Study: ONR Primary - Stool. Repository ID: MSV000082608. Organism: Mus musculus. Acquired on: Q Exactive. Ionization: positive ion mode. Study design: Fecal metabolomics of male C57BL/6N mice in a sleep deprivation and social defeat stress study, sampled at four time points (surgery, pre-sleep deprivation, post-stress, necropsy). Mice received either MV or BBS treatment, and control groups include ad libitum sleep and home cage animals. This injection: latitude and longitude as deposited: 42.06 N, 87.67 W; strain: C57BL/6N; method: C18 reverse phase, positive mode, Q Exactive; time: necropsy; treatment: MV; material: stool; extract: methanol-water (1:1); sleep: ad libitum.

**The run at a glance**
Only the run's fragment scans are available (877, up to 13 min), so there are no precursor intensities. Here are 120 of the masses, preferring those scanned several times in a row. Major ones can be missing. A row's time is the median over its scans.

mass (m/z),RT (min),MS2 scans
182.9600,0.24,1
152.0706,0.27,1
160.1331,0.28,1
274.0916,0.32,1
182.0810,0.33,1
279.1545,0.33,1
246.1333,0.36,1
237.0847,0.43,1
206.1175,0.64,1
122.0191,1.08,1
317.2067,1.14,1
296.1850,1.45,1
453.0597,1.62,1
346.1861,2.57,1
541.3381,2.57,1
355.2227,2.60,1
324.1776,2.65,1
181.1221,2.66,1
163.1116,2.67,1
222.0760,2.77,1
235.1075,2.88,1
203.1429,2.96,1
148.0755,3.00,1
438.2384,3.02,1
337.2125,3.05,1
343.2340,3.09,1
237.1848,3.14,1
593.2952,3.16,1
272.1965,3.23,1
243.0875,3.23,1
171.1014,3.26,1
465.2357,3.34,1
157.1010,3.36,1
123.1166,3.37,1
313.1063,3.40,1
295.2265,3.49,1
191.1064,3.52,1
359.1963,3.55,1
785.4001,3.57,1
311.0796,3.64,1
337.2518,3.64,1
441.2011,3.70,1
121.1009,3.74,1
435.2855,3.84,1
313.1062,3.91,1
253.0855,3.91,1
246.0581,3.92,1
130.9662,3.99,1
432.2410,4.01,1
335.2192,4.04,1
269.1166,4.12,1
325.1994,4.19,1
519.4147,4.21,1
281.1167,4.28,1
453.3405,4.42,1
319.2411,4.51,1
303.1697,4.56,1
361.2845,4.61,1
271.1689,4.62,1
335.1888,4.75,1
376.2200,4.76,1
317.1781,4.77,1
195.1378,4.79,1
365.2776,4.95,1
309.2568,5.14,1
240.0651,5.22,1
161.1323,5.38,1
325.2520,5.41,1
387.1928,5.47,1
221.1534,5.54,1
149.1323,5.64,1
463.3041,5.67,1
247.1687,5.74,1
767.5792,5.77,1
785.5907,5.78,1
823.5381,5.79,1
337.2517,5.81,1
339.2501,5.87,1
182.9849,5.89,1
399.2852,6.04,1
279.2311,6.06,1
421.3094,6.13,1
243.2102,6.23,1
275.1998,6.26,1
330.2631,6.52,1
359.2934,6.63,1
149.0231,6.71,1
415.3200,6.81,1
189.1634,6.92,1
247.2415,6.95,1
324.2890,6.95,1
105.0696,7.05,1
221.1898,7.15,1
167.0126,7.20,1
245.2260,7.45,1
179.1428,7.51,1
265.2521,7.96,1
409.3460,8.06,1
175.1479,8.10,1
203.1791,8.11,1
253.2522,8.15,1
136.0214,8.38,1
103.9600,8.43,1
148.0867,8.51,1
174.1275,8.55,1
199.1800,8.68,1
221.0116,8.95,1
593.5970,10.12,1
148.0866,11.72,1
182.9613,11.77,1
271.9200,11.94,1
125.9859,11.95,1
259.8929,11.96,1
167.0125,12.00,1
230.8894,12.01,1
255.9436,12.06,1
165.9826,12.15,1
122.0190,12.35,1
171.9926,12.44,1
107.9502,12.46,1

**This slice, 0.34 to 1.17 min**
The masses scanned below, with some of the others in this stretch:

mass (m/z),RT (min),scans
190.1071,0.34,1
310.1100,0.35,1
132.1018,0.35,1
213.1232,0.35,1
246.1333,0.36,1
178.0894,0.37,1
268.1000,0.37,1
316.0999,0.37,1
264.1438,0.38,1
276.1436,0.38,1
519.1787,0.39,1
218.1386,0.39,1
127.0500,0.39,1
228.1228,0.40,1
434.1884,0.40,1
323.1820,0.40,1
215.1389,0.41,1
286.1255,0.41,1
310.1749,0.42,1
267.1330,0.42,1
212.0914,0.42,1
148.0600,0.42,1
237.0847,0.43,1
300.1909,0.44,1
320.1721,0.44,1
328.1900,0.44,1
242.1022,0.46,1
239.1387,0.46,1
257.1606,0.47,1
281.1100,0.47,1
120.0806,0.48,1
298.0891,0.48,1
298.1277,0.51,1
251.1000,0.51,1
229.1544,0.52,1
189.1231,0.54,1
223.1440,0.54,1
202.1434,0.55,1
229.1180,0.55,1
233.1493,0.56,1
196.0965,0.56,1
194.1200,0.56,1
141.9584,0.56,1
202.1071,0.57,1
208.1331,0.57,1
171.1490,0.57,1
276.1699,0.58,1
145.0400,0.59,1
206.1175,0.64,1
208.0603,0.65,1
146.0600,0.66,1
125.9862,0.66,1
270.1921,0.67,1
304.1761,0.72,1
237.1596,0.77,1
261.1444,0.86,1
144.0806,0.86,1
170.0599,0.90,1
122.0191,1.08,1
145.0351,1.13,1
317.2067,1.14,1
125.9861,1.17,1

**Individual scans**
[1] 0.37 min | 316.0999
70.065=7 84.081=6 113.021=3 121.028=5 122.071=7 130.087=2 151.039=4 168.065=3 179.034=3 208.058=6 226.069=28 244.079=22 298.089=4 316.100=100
The ion is C11H19NNaO8+. Likely class: Organooxygen compounds.
Peaks: 70.065 = C4H8N+ | 84.081 = C5H10N+ | 113.021 = C3H6NaO3+ | 121.028 = C7H5O2+ | 130.087 = C6H12NO2+ | 151.039 = C8H7O3+ | 168.065 = C8H10NO3+ | 179.034 = C9H7O4+ | 208.058 = C8H11NNaO4+ | 226.069 = C8H13NNaO5+ loss of C3H6O3 | 244.079 = C8H15NNaO6+ loss of C3H4O2 | 298.089 = C11H17NNaO7+ loss of H2O | 316.100 = precursor

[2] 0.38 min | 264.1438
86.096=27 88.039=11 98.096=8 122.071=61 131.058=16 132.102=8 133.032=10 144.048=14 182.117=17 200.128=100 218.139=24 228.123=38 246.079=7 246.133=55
C11H22NO6+; most likely C11H21NO6 as [M+H]+. No structure assigned.
Chance of each structure for C11H21NO6 [M+H]+: CC(C)CC(NCC(=O)C(O)C(O)CO)C(=O)O (0.19) | CC(C)CC(NCC1(O)OCC(O)C1O)C(=O)O (in silico) (0.06) | not listed (0.75)
Peaks: 86.096 = C5H12N+ | 88.039 = C3H6NO2+ | 98.096 = C6H12N+ | 132.102 = C6H14NO2+ | 182.117 = C10H16NO2+ | 200.128 = C10H18NO3+ loss of CH2O2 + H2O | 218.139 = C10H20NO4+ loss of CH2O2 | 228.123 = C11H18NO4+ loss of 2 H2O | 246.133 = C11H20NO5+ loss of H2O

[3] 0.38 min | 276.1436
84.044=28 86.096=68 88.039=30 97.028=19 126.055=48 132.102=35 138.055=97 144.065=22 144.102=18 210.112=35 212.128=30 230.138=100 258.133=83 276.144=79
The ion is C12H22NO6+.
Chance of each structure for C12H23NO7 [M+H-H2O]+: CC(C)CC(NC(C=O)C(O)C(O)C(O)CO)C(=O)O (0.25) | CC(C)CC(NCC(=O)C(O)C(O)C(O)CO)C(=O)O (0.06) | not listed (0.69)
Peaks: 84.044 = C4H6NO+ | 86.096 = C5H12N+ | 88.039 = C3H6NO2+ | 97.028 = C5H5O2+ | 126.055 = C6H8NO2+ | 132.102 = C6H14NO2+ | 138.055 = C7H8NO2+ | 144.065 = C6H10NO3+ | 144.102 = C7H14NO2+ | 210.112 = C11H16NO3+ | 212.128 = C11H18NO3+ loss of CH2O2 + H2O | 230.138 = C11H20NO4+ loss of CH2O2 | 258.133 = C12H20NO5+ loss of H2O | 276.144 = precursor

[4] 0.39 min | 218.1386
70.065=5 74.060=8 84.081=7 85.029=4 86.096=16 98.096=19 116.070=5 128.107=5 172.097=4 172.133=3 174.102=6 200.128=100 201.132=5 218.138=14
The ion is C10H20NO4+.
Peaks: 70.065 = C4H8N+ | 74.060 = C3H8NO+ | 84.081 = C5H10N+ | 85.029 = C4H5O2+ | 86.096 = C5H12N+ | 98.096 = C6H12N+ | 116.070 = C5H10NO2+ | 128.107 = C7H14NO+ loss of C3H6O3 | 200.128 = C10H18NO3+ loss of H2O | 218.138 = precursor

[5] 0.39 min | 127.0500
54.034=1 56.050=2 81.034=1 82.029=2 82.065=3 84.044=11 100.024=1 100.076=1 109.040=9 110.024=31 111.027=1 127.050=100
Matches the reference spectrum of Thymine. Formula C5H6N2O2, ion [M+H]+, structure Oc1nc(O)ncc1C.
Peaks: 54.034 = C3H4N+ loss of C2H3NO2 | 56.050 = C3H6N+ loss of C2HNO2 | 82.029 = C4H4NO+ loss of CH3NO | 84.044 = C4H6NO+ loss of HNCO | 109.040 = C5H5N2O+ loss of H2O | 110.024 = C5H4NO2+ loss of NH3 | 127.050 = precursor

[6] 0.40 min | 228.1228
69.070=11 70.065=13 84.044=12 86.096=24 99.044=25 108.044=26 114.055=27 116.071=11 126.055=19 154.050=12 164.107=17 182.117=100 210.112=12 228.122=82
Appears at about the same time as scan 2, and the two masses fit one molecule, C11H21NO6, as [M+H]+ there and [M+H-2H2O]+ here. So this ion is probably C11H18NO4+.
Peaks: 69.070 = C5H9+ | 70.065 = C4H8N+ | 84.044 = C4H6NO+ | 86.096 = C5H12N+ | 99.044 = C5H7O2+ | 108.044 = C6H6NO+ | 114.055 = C5H8NO2+ | 116.071 = C5H10NO2+ | 126.055 = C6H8NO2+ | 154.050 = C7H8NO3+ loss of C4H10O | 164.107 = C10H14NO+ loss of CH2O2 + H2O | 182.117 = C10H16NO2+ loss of CH2O2 | 210.112 = C11H16NO3+ loss of H2O | 228.122 = precursor

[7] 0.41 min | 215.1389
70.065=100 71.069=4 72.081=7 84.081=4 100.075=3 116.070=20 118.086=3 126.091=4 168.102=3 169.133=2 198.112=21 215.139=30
C10H19N2O3+; most likely C10H18N2O3 as [M+H]+. No structure assigned.
Chance of each structure for C10H18N2O3 [M+H]+: 1-(5-aminopentanoyl)pyrrolidine-2-carboxylic acid, NCCCCC(=O)N1CCCC1C(=O)O (in silico) (0.19) | not listed (0.81)
Peaks: 70.065 = C4H8N+ | 72.081 = C4H10N+ | 116.070 = C5H10NO2+ loss of C5H9NO | 198.112 = C10H16NO3+ loss of NH3 | 215.139 = precursor

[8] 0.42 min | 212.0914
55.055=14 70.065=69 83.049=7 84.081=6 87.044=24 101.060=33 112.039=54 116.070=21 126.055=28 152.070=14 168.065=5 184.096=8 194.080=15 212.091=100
C10H14NO4+; most likely C10H13NO4 as [M+H]+. No structure assigned.
Peaks: 55.055 = C4H7+ | 70.065 = C4H8N+ | 83.049 = C5H7O+ | 84.081 = C5H10N+ | 87.044 = C4H7O2+ | 101.060 = C5H9O2+ | 112.039 = C5H6NO2+ | 116.070 = C5H10NO2+ loss of C5H4O2 | 126.055 = C6H8NO2+ loss of C4H6O2 | 152.070 = C8H10NO2+ loss of C2H4O2 | 168.065 = C8H10NO3+ loss of C2H4O | 184.096 = C9H14NO3+ loss of CO | 194.080 = C10H12NO3+ loss of H2O | 212.091 = precursor

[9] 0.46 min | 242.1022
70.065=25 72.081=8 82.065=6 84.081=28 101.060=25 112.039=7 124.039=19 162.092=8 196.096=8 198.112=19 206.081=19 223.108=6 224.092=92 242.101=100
C11H16NO5+; most likely C11H15NO5 as [M+H]+. No structure assigned.
Peaks: 70.065 = C4H8N+ | 72.081 = C4H10N+ | 82.065 = C5H8N+ | 84.081 = C5H10N+ | 101.060 = C5H9O2+ | 112.039 = C5H6NO2+ | 124.039 = C6H6NO2+ | 162.092 = C10H12NO+ loss of CH4O4 | 198.112 = C10H16NO3+ loss of CO2 | 206.081 = C11H12NO3+ loss of 2 H2O | 224.092 = C11H14NO4+ loss of H2O | 242.101 = precursor

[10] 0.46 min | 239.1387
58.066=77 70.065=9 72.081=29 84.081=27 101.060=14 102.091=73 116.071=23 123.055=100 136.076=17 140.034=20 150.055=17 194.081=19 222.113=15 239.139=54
C12H19N2O3+; most likely C12H18N2O3 as [M+H]+. No structure assigned.
Peaks: 58.066 = C3H8N+ | 70.065 = C4H8N+ | 72.081 = C4H10N+ | 84.081 = C5H10N+ | 101.060 = C5H9O2+ | 102.091 = C5H12NO+ | 116.071 = C5H10NO2+ | 123.055 = C6H7N2O+ | 136.076 = C8H10NO+ | 140.034 = C6H6NO3+ loss of C6H13N | 150.055 = C8H8NO2+ loss of C4H11NO | 194.081 = C10H12NO3+ loss of C2H7N | 222.113 = C12H16NO3+ loss of NH3 | 239.139 = precursor

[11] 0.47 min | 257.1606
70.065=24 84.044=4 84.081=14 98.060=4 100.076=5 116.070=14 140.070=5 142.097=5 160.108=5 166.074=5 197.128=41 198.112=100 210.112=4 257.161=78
C11H21N4O3+; most likely C11H20N4O3 as [M+H]+. No structure assigned.
Chance of each structure for C11H20N4O3 [M+H]+: N=C(N)NCCCCC(=O)N1CCCC1C(=O)O (in silico) (0.20) | not listed (0.80)
Peaks: 70.065 = C4H8N+ | 84.081 = C5H10N+ | 100.076 = C5H10NO+ | 116.070 = C5H10NO2+ | 140.070 = C7H10NO2+ | 142.097 = C6H12N3O+ | 160.108 = C6H14N3O2+ loss of C5H7NO | 197.128 = C10H17N2O2+ loss of CH4N2O | 198.112 = C10H16NO3+ loss of CH5N3 | 257.161 = precursor

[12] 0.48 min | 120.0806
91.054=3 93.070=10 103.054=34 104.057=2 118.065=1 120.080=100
The ion is C8H10N+.
Peaks: 91.054 = C7H7+ loss of CH3N | 93.070 = C7H9+ loss of HCN | 103.054 = C8H7+ loss of NH3 | 120.080 = precursor

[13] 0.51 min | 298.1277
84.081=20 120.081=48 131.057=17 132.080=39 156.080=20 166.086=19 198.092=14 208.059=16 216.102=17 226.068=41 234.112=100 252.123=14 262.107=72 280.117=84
C14H20NO6+; most likely C14H19NO6 as [M+H]+. No structure assigned. Likely class: Carboxylic acids and derivatives.
Chance of each structure for C14H19NO6 [M+H]+: O=C(O)C(Cc1ccccc1)NCC1(O)OCC(O)C1O (0.24) | O=C(O)C(Cc1ccccc1)NCC(=O)C(O)C(O)CO (0.19) | not listed (0.57)
Peaks: 84.081 = C5H10N+ | 120.081 = C8H10N+ | 132.080 = C9H10N+ | 156.080 = C11H10N+ | 166.086 = C9H12NO2+ | 198.092 = C13H12NO+ | 216.102 = C13H14NO2+ | 234.112 = C13H16NO3+ loss of CH2O2 + H2O | 252.123 = C13H18NO4+ loss of CH2O2 | 262.107 = C14H16NO4+ loss of 2 H2O | 280.117 = C14H18NO5+ loss of H2O

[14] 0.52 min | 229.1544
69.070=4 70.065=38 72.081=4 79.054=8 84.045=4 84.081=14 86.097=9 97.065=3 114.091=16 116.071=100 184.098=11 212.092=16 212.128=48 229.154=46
C11H21N2O3+; most likely C11H20N2O3 as [M+H]+. No structure assigned. Likely class: Carboxylic acids and derivatives.
Chance of each structure for C11H20N2O3 [M+H]+: 1-(6-aminohexanoyl)pyrrolidine-2-carboxylic acid, NCCCCCC(=O)N1CCCC1C(=O)O (in silico) (0.19) | not listed (0.81)
Peaks: 70.065 = C4H8N+ | 72.081 = C4H10N+ | 79.054 = C6H7+ | 84.081 = C5H10N+ | 86.097 = C5H12N+ | 114.091 = C6H12NO+ | 116.071 = C5H10NO2+ | 212.128 = C11H18NO3+ loss of NH3 | 229.154 = precursor

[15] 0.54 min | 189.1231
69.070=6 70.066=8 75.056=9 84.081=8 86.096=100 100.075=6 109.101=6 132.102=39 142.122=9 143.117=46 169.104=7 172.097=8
C8H17N2O3+; most likely C8H16N2O3 as [M+H]+. No structure assigned. Likely class: Carboxylic acids and derivatives.
Chance of each structure for C8H16N2O3 [M+H]+: Gly-Ile, CCC(C)C(NC(=O)CN)C(=O)O (0.15) | Gly-Leu, CC(C)CC(NC(=O)CN)C(=O)O (0.12) | not listed (0.73)
Peaks: 69.070 = C5H9+ | 70.066 = C4H8N+ | 75.056 = C2H7N2O+ | 84.081 = C5H10N+ | 86.096 = C5H12N+ | 100.075 = C5H10NO+ loss of C3H7NO2 | 132.102 = C6H14NO2+ loss of C2H3NO | 143.117 = C7H15N2O+ loss of CH2O2 | 172.097 = C8H14NO3+ loss of NH3

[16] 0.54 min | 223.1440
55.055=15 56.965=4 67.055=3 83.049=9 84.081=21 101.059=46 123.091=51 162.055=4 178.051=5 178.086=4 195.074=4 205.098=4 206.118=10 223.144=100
Tentative composition C12H19N2O2+.
Peaks: 55.055 = C4H7+ | 67.055 = C5H7+ | 83.049 = C5H7O+ | 84.081 = C5H10N+ | 101.059 = C5H9O2+ | 123.091 = C7H11N2+ | 178.086 = C10H12NO2+ loss of C2H7N | 206.118 = C12H16NO2+ loss of NH3 | 223.144 = precursor

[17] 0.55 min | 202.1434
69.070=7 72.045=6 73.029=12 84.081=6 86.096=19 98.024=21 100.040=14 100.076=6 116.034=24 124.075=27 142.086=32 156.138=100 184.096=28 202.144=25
C10H20NO3+; most likely C10H19NO3 as [M+H]+. No structure assigned. Likely class: Carboxylic acids and derivatives.
Chance of each structure for C10H19NO3 [M+H]+: CC(=O)C(C)NC(CC(C)C)C(=O)O (in silico) (0.16) | CCC(C)C(NC(C)C(C)=O)C(=O)O (in silico) (0.04) | 4-methyl-2-(2-oxobutylamino)pentanoic acid, CCC(=O)CNC(CC(C)C)C(=O)O (0.03) | not listed (0.77)
Peaks: 69.070 = C5H9+ | 72.045 = C3H6NO+ | 73.029 = C3H5O2+ | 84.081 = C5H10N+ | 86.096 = C5H12N+ | 98.024 = C4H4NO2+ | 100.040 = C4H6NO2+ | 100.076 = C5H10NO+ | 116.034 = C4H6NO3+ loss of C6H14 | 124.075 = C7H10NO+ | 142.086 = C7H12NO2+ loss of C3H8O | 156.138 = C9H18NO+ loss of CH2O2 | 202.144 = precursor

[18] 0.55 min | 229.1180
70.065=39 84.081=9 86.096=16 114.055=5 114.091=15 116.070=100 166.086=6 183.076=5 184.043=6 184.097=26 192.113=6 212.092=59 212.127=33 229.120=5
C10H17N2O4+; most likely C10H16N2O4 as [M+H]+. No structure assigned. Likely class: Carboxylic acids and derivatives.
Chance of each structure for C10H16N2O4 [M+H]+: CC(CC(N)=O)C(=O)N1CCCC1C(=O)O (0.33) | NC(=O)CCCC(=O)N1CCCC1C(=O)O (in silico) (0.03) | not listed (0.64)
Peaks: 70.065 = C4H8N+ | 84.081 = C5H10N+ | 86.096 = C5H12N+ | 114.055 = C5H8NO2+ | 114.091 = C6H12NO+ | 116.070 = C5H10NO2+ | 166.086 = C9H12NO2+ loss of CH5NO2 | 183.076 = C8H11N2O3+ loss of C2H6O | 184.097 = C9H14NO3+ loss of CH3NO | 212.092 = C10H14NO4+ loss of NH3 | 229.120 = precursor

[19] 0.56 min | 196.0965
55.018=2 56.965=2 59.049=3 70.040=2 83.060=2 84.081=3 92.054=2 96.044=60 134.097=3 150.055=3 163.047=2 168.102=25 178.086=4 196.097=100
The ion is C10H14NO3+.
Peaks: 59.049 = C3H7O+ | 84.081 = C5H10N+ | 96.044 = C5H6NO+ | 134.097 = C9H12N+ loss of CH2O3 | 150.055 = C8H8NO2+ loss of C2H6O | 168.102 = C9H14NO2+ loss of CO | 178.086 = C10H12NO2+ loss of H2O | 196.097 = precursor

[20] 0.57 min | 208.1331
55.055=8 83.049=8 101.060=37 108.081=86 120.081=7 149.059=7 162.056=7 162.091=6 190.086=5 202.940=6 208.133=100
The ion is C12H18NO2+.
Peaks: 55.055 = C4H7+ | 83.049 = C5H7O+ | 101.060 = C5H9O2+ | 108.081 = C7H10N+ | 120.081 = C8H10N+ loss of C4H8O2 | 149.059 = C9H9O2+ loss of C3H9N | 162.091 = C10H12NO+ loss of C2H6O | 208.133 = precursor

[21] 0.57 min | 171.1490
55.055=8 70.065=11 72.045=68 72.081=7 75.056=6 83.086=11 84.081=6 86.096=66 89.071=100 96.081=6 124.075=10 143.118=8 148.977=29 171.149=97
C9H19N2O+; most likely C9H18N2O as [M+H]+. No structure assigned.
Peaks: 55.055 = C4H7+ | 70.065 = C4H8N+ | 72.045 = C3H6NO+ loss of C6H13N | 72.081 = C4H10N+ loss of C5H9NO | 75.056 = C2H7N2O+ loss of C7H12 | 83.086 = C6H11+ loss of C3H8N2O | 84.081 = C5H10N+ loss of C4H9NO | 86.096 = C5H12N+ loss of C4H7NO | 89.071 = C3H9N2O+ loss of C6H10 | 96.081 = C6H10N+ loss of C3H9NO | 143.118 = C7H15N2O+ loss of C2H4 | 171.149 = precursor

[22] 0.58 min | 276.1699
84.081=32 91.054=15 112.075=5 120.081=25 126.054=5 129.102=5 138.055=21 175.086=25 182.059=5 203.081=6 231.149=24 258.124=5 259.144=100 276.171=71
The ion is C15H22N3O2+.
Chance of each structure for C15H21N3O2 [M+H]+: 3-(4-aminobutyl)-6-benzylpiperazine-2,5-dione, NCCCCC1NC(=O)C(Cc2ccccc2)NC1=O (0.41) | not listed (0.59)
Peaks: 84.081 = C5H10N+ | 91.054 = C7H7+ | 112.075 = C6H10NO+ | 120.081 = C8H10N+ | 126.054 = C6H8NO2+ | 129.102 = C6H13N2O+ | 138.055 = C7H8NO2+ | 175.086 = C10H11N2O+ | 203.081 = C11H11N2O2+ loss of C4H11N | 231.149 = C14H19N2O+ loss of CH3NO | 259.144 = C15H19N2O2+ loss of NH3 | 276.171 = precursor

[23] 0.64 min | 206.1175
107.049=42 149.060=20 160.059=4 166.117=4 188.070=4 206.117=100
The ion is C12H16NO2+.
Peaks: 107.049 = C7H7O+ loss of C5H9NO | 149.060 = C9H9O2+ loss of C3H7N | 206.117 = precursor

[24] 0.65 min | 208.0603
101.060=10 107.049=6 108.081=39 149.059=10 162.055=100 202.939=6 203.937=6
C10H10NO4+; most likely C10H9NO4 as [M+H]+. No structure assigned.
Peaks: 107.049 = C7H7O+ | 108.081 = C7H10N+ loss of C3O4 | 149.059 = C9H9O2+ loss of CHNO2 | 162.055 = C9H8NO2+ loss of CH2O2

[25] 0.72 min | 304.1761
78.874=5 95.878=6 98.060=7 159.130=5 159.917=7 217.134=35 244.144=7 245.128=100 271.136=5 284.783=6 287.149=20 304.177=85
Likely N=C(N)NCCCC1NC(=O)C(Cc2ccccc2)NC1=O or a close isomer (C15H21N5O2, [M+H]+).
Peaks: 98.060 = C5H8NO+ | 217.134 = C13H17N2O+ loss of C2H5N3O | 244.144 = C14H18N3O+ loss of CH4N2O | 245.128 = C14H17N2O2+ loss of CH5N3 | 287.149 = C15H19N4O2+ loss of NH3 | 304.177 = precursor

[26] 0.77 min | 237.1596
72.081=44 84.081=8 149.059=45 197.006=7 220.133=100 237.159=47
C13H21N2O2+; most likely C13H20N2O2 as [M+H]+. No structure assigned.
Chance of each structure for C13H20N2O2 [M+H]+: methyl 4-[(4-aminobutylamino)methyl]benzoate, COC(=O)c1ccc(CNCCCCN)cc1 (0.17) | NCCCCNC(=O)CCc1cccc(O)c1 (in silico) (0.09) | N-(4-aminobutyl)-3-(4-hydroxyphenyl)propanimidic acid, NCCCCNC(=O)CCc1ccc(O)cc1 (0.08) | N-(4-aminobutyl)-3-methoxy-4-methylbenzamide, COc1cc(C(=O)NCCCCN)ccc1C (in silico) (0.03) | not listed (0.63)
Peaks: 72.081 = C4H10N+ | 84.081 = C5H10N+ | 149.059 = C9H9O2+ loss of C4H12N2 | 220.133 = C13H18NO2+ loss of NH3 | 237.159 = precursor

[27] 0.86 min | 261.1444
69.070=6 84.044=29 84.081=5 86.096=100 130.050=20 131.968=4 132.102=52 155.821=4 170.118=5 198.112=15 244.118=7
Level 2: gamma-Glutamylleucine | C11H20N2O5 | [M+H]+ | CC(C)CC(NC(=O)CCC(N)C(=O)O)C(=O)O A positional isomer or stereoisomer could give the same spectrum.
Peaks: 84.044 = C4H6NO+ | 86.096 = C5H12N+ | 130.050 = C5H8NO3+ | 132.102 = C6H14NO2+ | 170.118 = C9H16NO2+ loss of C2H5NO3 | 198.112 = C10H16NO3+ loss of CH5NO2 | 244.118 = C11H18NO5+ loss of NH3

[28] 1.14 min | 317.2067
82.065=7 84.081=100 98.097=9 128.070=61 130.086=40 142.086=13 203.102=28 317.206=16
C15H29N2O5+; most likely C15H28N2O5 as [M+H]+. No structure assigned. Likely class: Carboxylic acids and derivatives.
Peaks: 82.065 = C5H8N+ | 84.081 = C5H10N+ | 98.097 = C6H12N+ | 128.070 = C6H10NO2+ | 130.086 = C6H12NO2+ | 142.086 = C7H12NO2+ | 203.102 = C8H15N2O4+ | 317.206 = precursor

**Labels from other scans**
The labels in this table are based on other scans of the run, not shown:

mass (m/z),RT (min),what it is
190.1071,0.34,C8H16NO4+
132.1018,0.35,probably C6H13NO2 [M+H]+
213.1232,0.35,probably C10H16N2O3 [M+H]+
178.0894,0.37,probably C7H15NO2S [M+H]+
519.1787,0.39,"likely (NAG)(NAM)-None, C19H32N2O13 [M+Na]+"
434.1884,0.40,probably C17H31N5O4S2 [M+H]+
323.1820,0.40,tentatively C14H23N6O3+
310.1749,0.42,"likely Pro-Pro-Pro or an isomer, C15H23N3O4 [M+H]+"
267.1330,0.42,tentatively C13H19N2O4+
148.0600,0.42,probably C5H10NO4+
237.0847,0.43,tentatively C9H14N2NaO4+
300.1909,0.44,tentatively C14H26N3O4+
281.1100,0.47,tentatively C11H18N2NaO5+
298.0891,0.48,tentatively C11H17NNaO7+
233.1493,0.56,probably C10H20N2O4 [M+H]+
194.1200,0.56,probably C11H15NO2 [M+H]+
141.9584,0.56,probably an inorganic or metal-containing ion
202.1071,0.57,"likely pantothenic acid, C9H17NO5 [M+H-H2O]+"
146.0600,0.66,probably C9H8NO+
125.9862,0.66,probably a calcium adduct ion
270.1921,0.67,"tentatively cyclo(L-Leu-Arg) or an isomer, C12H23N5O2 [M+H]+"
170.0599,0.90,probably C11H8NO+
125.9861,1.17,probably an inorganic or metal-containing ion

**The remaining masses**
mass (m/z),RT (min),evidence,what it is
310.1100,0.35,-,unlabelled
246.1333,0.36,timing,probably [M+H-H2O]+ of the molecule that gives 264.1438 (C11H21NO6)
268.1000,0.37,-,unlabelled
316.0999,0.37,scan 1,C11H19NNaO8+
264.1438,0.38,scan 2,probably C11H21NO6 [M+H]+
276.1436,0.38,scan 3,C12H22NO6+
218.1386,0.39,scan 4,C10H20NO4+
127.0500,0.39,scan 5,"putatively Thymine, C5H6N2O2 [M+H]+"
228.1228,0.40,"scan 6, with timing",probably [M+H-2H2O]+ of the molecule that gives 264.1438 (C11H21NO6)
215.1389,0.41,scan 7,probably C10H18N2O3 [M+H]+
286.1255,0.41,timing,probably [M+Na]+ of the molecule that gives 264.1438 (C11H21NO6)
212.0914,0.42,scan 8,probably C10H13NO4 [M+H]+
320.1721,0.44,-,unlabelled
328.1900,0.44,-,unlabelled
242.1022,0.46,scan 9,probably C11H15NO5 [M+H]+
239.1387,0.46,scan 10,probably C12H18N2O3 [M+H]+
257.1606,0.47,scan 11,probably C11H20N4O3 [M+H]+
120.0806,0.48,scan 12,C8H10N+
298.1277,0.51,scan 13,probably C14H19NO6 [M+H]+
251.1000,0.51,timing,probably [M+Na]+ of the molecule that gives 229.1180 (C10H16N2O4)
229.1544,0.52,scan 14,probably C11H20N2O3 [M+H]+
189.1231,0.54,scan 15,probably C8H16N2O3 [M+H]+
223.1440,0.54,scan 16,tentatively C12H19N2O2+
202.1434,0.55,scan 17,probably C10H19NO3 [M+H]+
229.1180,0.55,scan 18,probably C10H16N2O4 [M+H]+
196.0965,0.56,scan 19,C10H14NO3+
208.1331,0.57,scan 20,C12H18NO2+
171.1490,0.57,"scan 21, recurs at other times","probably C9H18N2O [M+H]+ (perhaps background, or a peak's tail)"
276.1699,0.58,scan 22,C15H22N3O2+
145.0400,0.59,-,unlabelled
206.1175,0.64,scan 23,C12H16NO2+
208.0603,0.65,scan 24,probably C10H9NO4 [M+H]+
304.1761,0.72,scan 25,"likely N=C(N)NCCCC1NC(=O)C(Cc2ccccc2)NC1=O or an isomer, C15H21N5O2 [M+H]+"
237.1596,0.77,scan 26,probably C13H20N2O2 [M+H]+
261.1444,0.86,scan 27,"putatively gamma-Glutamylleucine or an isomer, C11H20N2O5 [M+H]+"
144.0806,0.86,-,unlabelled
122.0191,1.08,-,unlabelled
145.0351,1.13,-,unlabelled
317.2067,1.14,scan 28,probably C15H28N2O5 [M+H]+

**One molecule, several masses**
- At 0.38 min, 4 masses probably come from one molecule, C11H21NO6: 264.1438 [M+H]+, 286.1255 [M+Na]+, 246.1333 [M+H-H2O]+ and 228.1228 [M+H-2H2O]+.
- At 0.55 min, 2 masses probably come from one molecule, C10H16N2O4: 229.1180 [M+H]+ and 251.1000 [M+Na]+.